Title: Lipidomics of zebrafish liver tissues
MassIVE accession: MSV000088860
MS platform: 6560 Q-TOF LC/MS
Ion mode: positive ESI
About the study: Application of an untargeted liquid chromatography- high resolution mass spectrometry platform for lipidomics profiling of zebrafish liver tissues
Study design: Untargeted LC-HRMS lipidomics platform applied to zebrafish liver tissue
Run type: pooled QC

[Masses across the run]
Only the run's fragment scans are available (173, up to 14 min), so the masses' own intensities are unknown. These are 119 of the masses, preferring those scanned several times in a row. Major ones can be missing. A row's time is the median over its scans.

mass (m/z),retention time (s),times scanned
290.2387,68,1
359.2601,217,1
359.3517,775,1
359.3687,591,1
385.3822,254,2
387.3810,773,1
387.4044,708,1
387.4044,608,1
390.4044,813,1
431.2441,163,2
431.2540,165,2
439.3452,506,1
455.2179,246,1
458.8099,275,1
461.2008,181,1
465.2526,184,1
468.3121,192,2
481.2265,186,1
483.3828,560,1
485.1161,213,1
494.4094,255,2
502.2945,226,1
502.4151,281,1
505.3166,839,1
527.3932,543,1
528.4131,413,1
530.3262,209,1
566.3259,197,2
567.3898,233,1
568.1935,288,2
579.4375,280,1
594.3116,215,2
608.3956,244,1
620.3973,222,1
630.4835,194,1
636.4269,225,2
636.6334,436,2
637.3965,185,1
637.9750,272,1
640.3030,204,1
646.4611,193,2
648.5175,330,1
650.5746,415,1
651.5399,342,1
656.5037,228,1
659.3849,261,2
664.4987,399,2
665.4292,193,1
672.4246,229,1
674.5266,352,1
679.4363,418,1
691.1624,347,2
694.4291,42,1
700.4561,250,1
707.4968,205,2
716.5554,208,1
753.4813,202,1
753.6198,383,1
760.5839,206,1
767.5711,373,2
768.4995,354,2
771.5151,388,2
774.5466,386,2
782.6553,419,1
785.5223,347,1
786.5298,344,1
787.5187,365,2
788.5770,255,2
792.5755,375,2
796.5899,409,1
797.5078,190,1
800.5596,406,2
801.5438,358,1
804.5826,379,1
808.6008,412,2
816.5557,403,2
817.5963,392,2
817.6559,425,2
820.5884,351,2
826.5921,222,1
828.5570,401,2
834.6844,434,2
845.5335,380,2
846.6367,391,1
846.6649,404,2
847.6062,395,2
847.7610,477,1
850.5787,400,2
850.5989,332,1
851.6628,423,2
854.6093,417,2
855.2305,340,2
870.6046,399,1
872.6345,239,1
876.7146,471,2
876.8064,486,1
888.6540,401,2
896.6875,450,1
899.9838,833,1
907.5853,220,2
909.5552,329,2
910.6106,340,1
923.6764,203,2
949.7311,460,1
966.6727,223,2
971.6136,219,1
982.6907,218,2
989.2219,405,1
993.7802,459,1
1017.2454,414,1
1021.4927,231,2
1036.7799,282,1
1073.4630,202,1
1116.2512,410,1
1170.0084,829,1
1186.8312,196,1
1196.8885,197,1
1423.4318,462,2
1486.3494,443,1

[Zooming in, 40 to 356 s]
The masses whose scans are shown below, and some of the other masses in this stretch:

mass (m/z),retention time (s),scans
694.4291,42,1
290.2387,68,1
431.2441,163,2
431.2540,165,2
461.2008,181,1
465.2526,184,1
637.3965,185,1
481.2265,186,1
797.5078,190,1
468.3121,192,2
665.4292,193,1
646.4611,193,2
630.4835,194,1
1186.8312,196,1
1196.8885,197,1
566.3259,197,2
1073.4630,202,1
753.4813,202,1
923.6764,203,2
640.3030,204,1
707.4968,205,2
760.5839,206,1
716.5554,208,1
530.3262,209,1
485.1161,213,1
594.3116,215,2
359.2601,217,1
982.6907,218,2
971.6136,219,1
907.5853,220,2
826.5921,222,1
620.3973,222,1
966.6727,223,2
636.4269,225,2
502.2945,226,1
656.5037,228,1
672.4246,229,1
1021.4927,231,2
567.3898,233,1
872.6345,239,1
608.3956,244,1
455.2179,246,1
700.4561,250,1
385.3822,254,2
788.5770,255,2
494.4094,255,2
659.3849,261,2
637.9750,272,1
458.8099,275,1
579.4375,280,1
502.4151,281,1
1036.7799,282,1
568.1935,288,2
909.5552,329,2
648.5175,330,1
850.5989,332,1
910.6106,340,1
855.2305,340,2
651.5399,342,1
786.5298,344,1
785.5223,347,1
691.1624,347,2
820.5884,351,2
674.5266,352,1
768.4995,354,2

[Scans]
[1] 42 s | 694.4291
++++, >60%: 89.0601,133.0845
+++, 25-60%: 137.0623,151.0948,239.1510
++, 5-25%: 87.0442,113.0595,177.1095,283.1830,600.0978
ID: By mass alone: 89.0601 C4H9O2+, 87.0442 C4H7O2+. Commonly read as 89.0601 (polyethylene glycol unit), though other structures fit. Formula: undetermined. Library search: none.

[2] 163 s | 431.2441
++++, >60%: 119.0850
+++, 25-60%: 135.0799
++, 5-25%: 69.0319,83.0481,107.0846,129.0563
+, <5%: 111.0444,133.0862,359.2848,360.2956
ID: By mass alone: 119.0850 C9H11+. Candidate ion formulas, none certain: C23H36NaO6+, score 0.13. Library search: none.

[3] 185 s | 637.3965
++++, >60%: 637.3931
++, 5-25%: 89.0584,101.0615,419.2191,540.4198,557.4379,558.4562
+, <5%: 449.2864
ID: Best ion formula, uncertain: C30H62KO11+. This ion alone may not settle the call.

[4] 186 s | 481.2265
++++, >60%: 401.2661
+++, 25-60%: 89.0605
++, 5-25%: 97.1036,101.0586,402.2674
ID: Precursor loses SO3 to 401.2661. Best ion formula, uncertain: C20H42KO8S+. This ion alone may not settle the call.

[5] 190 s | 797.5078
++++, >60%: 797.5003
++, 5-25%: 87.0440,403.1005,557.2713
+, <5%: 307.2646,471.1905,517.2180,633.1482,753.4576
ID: Best ion formula, uncertain: C38H78KO14+. This ion alone may not settle the call.

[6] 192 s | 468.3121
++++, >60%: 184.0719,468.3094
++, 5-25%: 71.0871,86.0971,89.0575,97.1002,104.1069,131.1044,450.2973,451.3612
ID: Fragments are those of a lysophosphatidylcholine. Mass fits LPC 14:0, C22H46NO7P, as [M+H]+.

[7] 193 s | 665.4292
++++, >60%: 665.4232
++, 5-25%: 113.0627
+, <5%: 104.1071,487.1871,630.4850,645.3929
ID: Best ion formula, uncertain: C32H66KO11+. This ion alone may not settle the call.

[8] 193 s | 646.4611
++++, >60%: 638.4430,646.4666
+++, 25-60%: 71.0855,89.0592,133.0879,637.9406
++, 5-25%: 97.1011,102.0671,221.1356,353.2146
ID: By mass alone: 97.1011 C7H13+, 89.0592 C4H9O2+, 71.0855 C5H11+. Commonly read as 89.0592 (polyethylene glycol unit), though other structures fit. Formula: undetermined. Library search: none.

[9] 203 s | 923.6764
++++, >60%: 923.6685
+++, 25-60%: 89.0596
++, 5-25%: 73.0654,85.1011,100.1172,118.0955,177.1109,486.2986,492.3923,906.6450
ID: Precursor loses NH3 to 906.6450. By mass alone: 89.0596 C4H9O2+, 85.1011 C6H13+, 73.0654 C4H9O+. Commonly read as 89.0596 (polyethylene glycol unit), though other structures fit. Formula: undetermined. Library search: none.

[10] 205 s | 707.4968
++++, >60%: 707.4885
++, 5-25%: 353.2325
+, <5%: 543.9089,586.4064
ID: Best ion formula, uncertain: C35H72NaO12+. This ion alone may not settle the call.

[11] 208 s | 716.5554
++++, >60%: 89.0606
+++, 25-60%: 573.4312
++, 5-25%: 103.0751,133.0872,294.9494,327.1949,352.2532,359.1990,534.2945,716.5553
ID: Best ion formula, uncertain: C36H78NO12+.

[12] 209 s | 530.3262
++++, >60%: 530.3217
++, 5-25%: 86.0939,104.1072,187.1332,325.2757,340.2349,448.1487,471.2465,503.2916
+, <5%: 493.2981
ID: Precursor loses C3H9N to 471.2465. Assigned ions: 471.2465 C22H41NaO7P+, 187.1332 C10H19O3+, 104.1072 C5H14NO+. A weak lead: LPC 17:1, C25H50NO7P, [M+Na]+.

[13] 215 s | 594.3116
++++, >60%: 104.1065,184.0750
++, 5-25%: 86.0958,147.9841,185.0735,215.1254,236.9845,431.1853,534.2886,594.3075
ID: By mass alone: 104.1065 C5H14NO+, 86.0958 C5H12N+. Commonly read as 104.1065 (choline), though other structures fit. Formula: undetermined. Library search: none.

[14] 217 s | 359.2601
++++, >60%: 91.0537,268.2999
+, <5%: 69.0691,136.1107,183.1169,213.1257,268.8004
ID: Best ion formula, uncertain: C23H35O3+.

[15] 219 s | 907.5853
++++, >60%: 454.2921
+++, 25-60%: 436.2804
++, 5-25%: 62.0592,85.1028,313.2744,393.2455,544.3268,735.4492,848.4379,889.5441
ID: Best ion formula, uncertain: C42H89N2O14P2+. Class: Glycerophospholipids. This ion alone may not settle the call.

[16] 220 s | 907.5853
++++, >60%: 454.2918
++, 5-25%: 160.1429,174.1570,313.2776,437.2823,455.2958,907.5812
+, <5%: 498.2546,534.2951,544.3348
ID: Composition C42H89N2O14P2+; not identified further.

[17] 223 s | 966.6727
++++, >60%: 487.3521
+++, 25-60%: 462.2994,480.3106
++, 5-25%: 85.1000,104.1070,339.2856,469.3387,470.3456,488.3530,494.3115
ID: By mass alone: 104.1070 C5H14NO+, 85.1000 C6H13+. Formula: undetermined. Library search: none.

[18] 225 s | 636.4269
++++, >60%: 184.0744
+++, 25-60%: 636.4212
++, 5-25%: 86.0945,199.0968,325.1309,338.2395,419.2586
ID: Best ion formula, uncertain: C32H63NO9P+.
Candidates for C32H63NO9P [M]+, with the chance of each: CCCCCCCCCCCCCCCC(=O)OCCC(COP(=O)(O)OCC[N+](C)(C)C)OC(=O)CCCCCC=O, p=27%; CCCCCC=CCC=CCCCCCCCCCC(=O)OCC(COP(=O)(O)OCC[N+](C)(C)C)OCOCCOC, p=6%; something else, p=67%

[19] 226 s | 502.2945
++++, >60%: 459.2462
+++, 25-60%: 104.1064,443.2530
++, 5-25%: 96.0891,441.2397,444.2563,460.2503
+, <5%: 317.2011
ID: Assigned product ions: 459.2462 C21H41NaO7P+, 104.1064 C5H14NO+. Probably LPE 18:1, C23H46NO7P, as [M+Na]+.

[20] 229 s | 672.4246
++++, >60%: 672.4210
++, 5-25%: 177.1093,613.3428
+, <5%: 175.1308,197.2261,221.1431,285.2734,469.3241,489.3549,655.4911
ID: Precursor loses C3H9N to 613.3428. Best ion formula, uncertain: C33H64NNaO9P+.

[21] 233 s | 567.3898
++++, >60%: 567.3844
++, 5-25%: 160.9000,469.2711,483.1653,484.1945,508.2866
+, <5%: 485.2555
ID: Composition C30H56NaO8+; not identified further. This ion alone may not settle the call.

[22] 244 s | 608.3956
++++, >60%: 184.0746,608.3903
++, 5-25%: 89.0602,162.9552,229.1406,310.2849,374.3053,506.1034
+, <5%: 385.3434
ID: Best ion formula, uncertain: C30H59NO9P+.

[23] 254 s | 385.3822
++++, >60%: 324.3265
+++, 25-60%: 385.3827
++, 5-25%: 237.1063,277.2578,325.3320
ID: Best ion formula, uncertain: C23H49N2O2+.
Candidates for C23H48N2O2 [M+H]+, with the chance of each: CC(C)CCCCCCCCCCCCCCC(=O)NCCC[N+](C)(C)[O-], p=26%; N,N-dimethyl-3-(octadecanoylamino)propan-1-amine oxide, CCCCCCCCCCCCCCCCCC(=O)NCCC[N+](C)(C)[O-], p=8%; N-[3-(2-hydroxyethylamino)propyl]octadecanamide, CCCCCCCCCCCCCCCCCC(=O)NCCCNCCO, p=5%; N-[2-(2-hydroxyethylamino)ethyl]nonadecanamide, CCCCCCCCCCCCCCCCCCC(=O)NCCNCCO, p=4%; something else, p=57%

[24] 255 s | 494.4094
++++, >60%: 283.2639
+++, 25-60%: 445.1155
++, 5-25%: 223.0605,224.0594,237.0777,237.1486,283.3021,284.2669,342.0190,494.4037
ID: Composition C26H56NO7+; not identified further. A better scan would help confirm this. Much of the strong signal is not assigned to this ion.

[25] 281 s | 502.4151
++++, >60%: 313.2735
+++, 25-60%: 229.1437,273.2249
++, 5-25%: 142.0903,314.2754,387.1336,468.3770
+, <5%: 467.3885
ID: Assigned product ions: 313.2735 C19H37O3+, 229.1437 C12H21O4+. Best ion formula, uncertain: C28H56NO6+.

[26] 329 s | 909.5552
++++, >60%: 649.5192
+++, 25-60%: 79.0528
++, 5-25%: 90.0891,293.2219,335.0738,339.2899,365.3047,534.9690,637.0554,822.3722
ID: Likely formula C49H81O13P ([M+H]+, ion C49H82O13P+).

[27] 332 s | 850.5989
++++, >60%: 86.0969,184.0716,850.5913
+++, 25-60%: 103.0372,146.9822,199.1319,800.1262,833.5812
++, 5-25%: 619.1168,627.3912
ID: Fragment formulas: 199.1319 C11H19O3+, 86.0969 C5H12N+. A weak lead: PC 40:6;O, C48H84NO9P, [M+H]+.

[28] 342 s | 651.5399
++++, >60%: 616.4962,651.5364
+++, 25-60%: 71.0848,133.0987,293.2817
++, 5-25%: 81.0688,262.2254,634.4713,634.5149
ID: Precursor loses H2O + NH3 to 616.4962. By mass alone: 71.0848 C5H11+. Formula: undetermined. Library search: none.

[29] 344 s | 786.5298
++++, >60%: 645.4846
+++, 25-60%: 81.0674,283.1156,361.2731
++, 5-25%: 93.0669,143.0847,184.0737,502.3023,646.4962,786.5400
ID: Best ion formula, uncertain: C42H77NO10P+.

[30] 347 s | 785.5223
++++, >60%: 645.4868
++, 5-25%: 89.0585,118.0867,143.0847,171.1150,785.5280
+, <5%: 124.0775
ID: By mass alone: 143.0847 C11H11+, 118.0867 C5H12NO2+. Formula: undetermined. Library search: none.

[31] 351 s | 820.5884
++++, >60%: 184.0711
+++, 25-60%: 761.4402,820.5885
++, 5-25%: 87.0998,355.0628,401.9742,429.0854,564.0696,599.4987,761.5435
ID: Assigned ions: 761.5435 C45H78O7P+, 599.4987 C39H67O4+. Best ion formula, uncertain: C47H83NO8P+.

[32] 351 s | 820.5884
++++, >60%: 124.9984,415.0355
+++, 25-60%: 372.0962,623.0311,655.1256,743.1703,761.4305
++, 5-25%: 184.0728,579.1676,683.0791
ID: Best ion formula, uncertain: C47H83NO8P+.

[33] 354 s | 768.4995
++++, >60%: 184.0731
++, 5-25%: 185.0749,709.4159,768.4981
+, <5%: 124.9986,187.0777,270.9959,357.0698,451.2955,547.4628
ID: Precursor loses C3H9N to 709.4159. Best ion formula, uncertain: C40H76KNO8P+. This ion alone may not settle the call.

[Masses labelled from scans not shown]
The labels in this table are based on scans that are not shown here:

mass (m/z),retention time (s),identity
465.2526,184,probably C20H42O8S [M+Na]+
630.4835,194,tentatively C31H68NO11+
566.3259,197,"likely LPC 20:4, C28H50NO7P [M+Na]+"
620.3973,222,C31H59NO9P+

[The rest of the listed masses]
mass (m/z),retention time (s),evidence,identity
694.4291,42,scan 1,unknown
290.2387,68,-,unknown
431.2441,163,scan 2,unknown
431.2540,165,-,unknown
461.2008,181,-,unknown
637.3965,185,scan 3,tentatively C30H62KO11+
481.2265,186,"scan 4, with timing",probably [M+K]+ of the molecule that gives 465.2526 (C20H42O8S)
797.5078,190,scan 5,tentatively C38H78KO14+
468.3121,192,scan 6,"LPC 14:0, C22H46NO7P [M+H]+"
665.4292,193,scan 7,tentatively C32H66KO11+
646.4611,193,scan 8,unknown
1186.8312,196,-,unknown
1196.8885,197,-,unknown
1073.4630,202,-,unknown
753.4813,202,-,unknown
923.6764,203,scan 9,unknown
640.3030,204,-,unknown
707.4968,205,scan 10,tentatively C35H72NaO12+
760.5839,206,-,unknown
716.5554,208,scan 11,tentatively C36H78NO12+
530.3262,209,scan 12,"tentatively LPC 17:1, C25H50NO7P [M+Na]+, often an added standard"
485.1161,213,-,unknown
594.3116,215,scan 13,unknown
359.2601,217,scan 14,tentatively C23H35O3+
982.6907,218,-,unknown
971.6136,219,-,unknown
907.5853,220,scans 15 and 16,tentatively C42H89N2O14P2+
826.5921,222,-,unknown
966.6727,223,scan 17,unknown
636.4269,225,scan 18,tentatively C32H63NO9P+
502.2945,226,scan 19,"likely LPE 18:1, C23H46NO7P [M+Na]+"
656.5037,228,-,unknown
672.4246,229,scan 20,tentatively C33H64NNaO9P+
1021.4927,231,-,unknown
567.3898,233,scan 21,probably C30H56NaO8+
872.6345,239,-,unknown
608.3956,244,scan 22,tentatively C30H59NO9P+
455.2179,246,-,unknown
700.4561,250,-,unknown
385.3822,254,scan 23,tentatively C23H49N2O2+
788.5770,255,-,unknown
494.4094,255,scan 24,probably C26H56NO7+ (the spectrum may be mixed)
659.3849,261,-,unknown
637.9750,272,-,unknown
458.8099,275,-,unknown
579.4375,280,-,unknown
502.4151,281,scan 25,tentatively C28H56NO6+
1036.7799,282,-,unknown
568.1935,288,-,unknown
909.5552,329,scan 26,probably C49H81O13P [M+H]+
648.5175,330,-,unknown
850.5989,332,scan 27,"tentatively PC 40:6;O, C48H84NO9P [M+H]+"
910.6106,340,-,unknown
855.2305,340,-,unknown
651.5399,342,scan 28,unknown
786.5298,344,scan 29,tentatively C42H77NO10P+
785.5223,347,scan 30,unknown
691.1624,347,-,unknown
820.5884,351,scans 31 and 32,tentatively C47H83NO8P+
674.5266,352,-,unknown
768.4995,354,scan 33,tentatively C40H76KNO8P+

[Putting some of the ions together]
- At 184 s, 2 masses probably come from one molecule, C20H42O8S: 465.2526 [M+Na]+ and 481.2265 [M+K]+.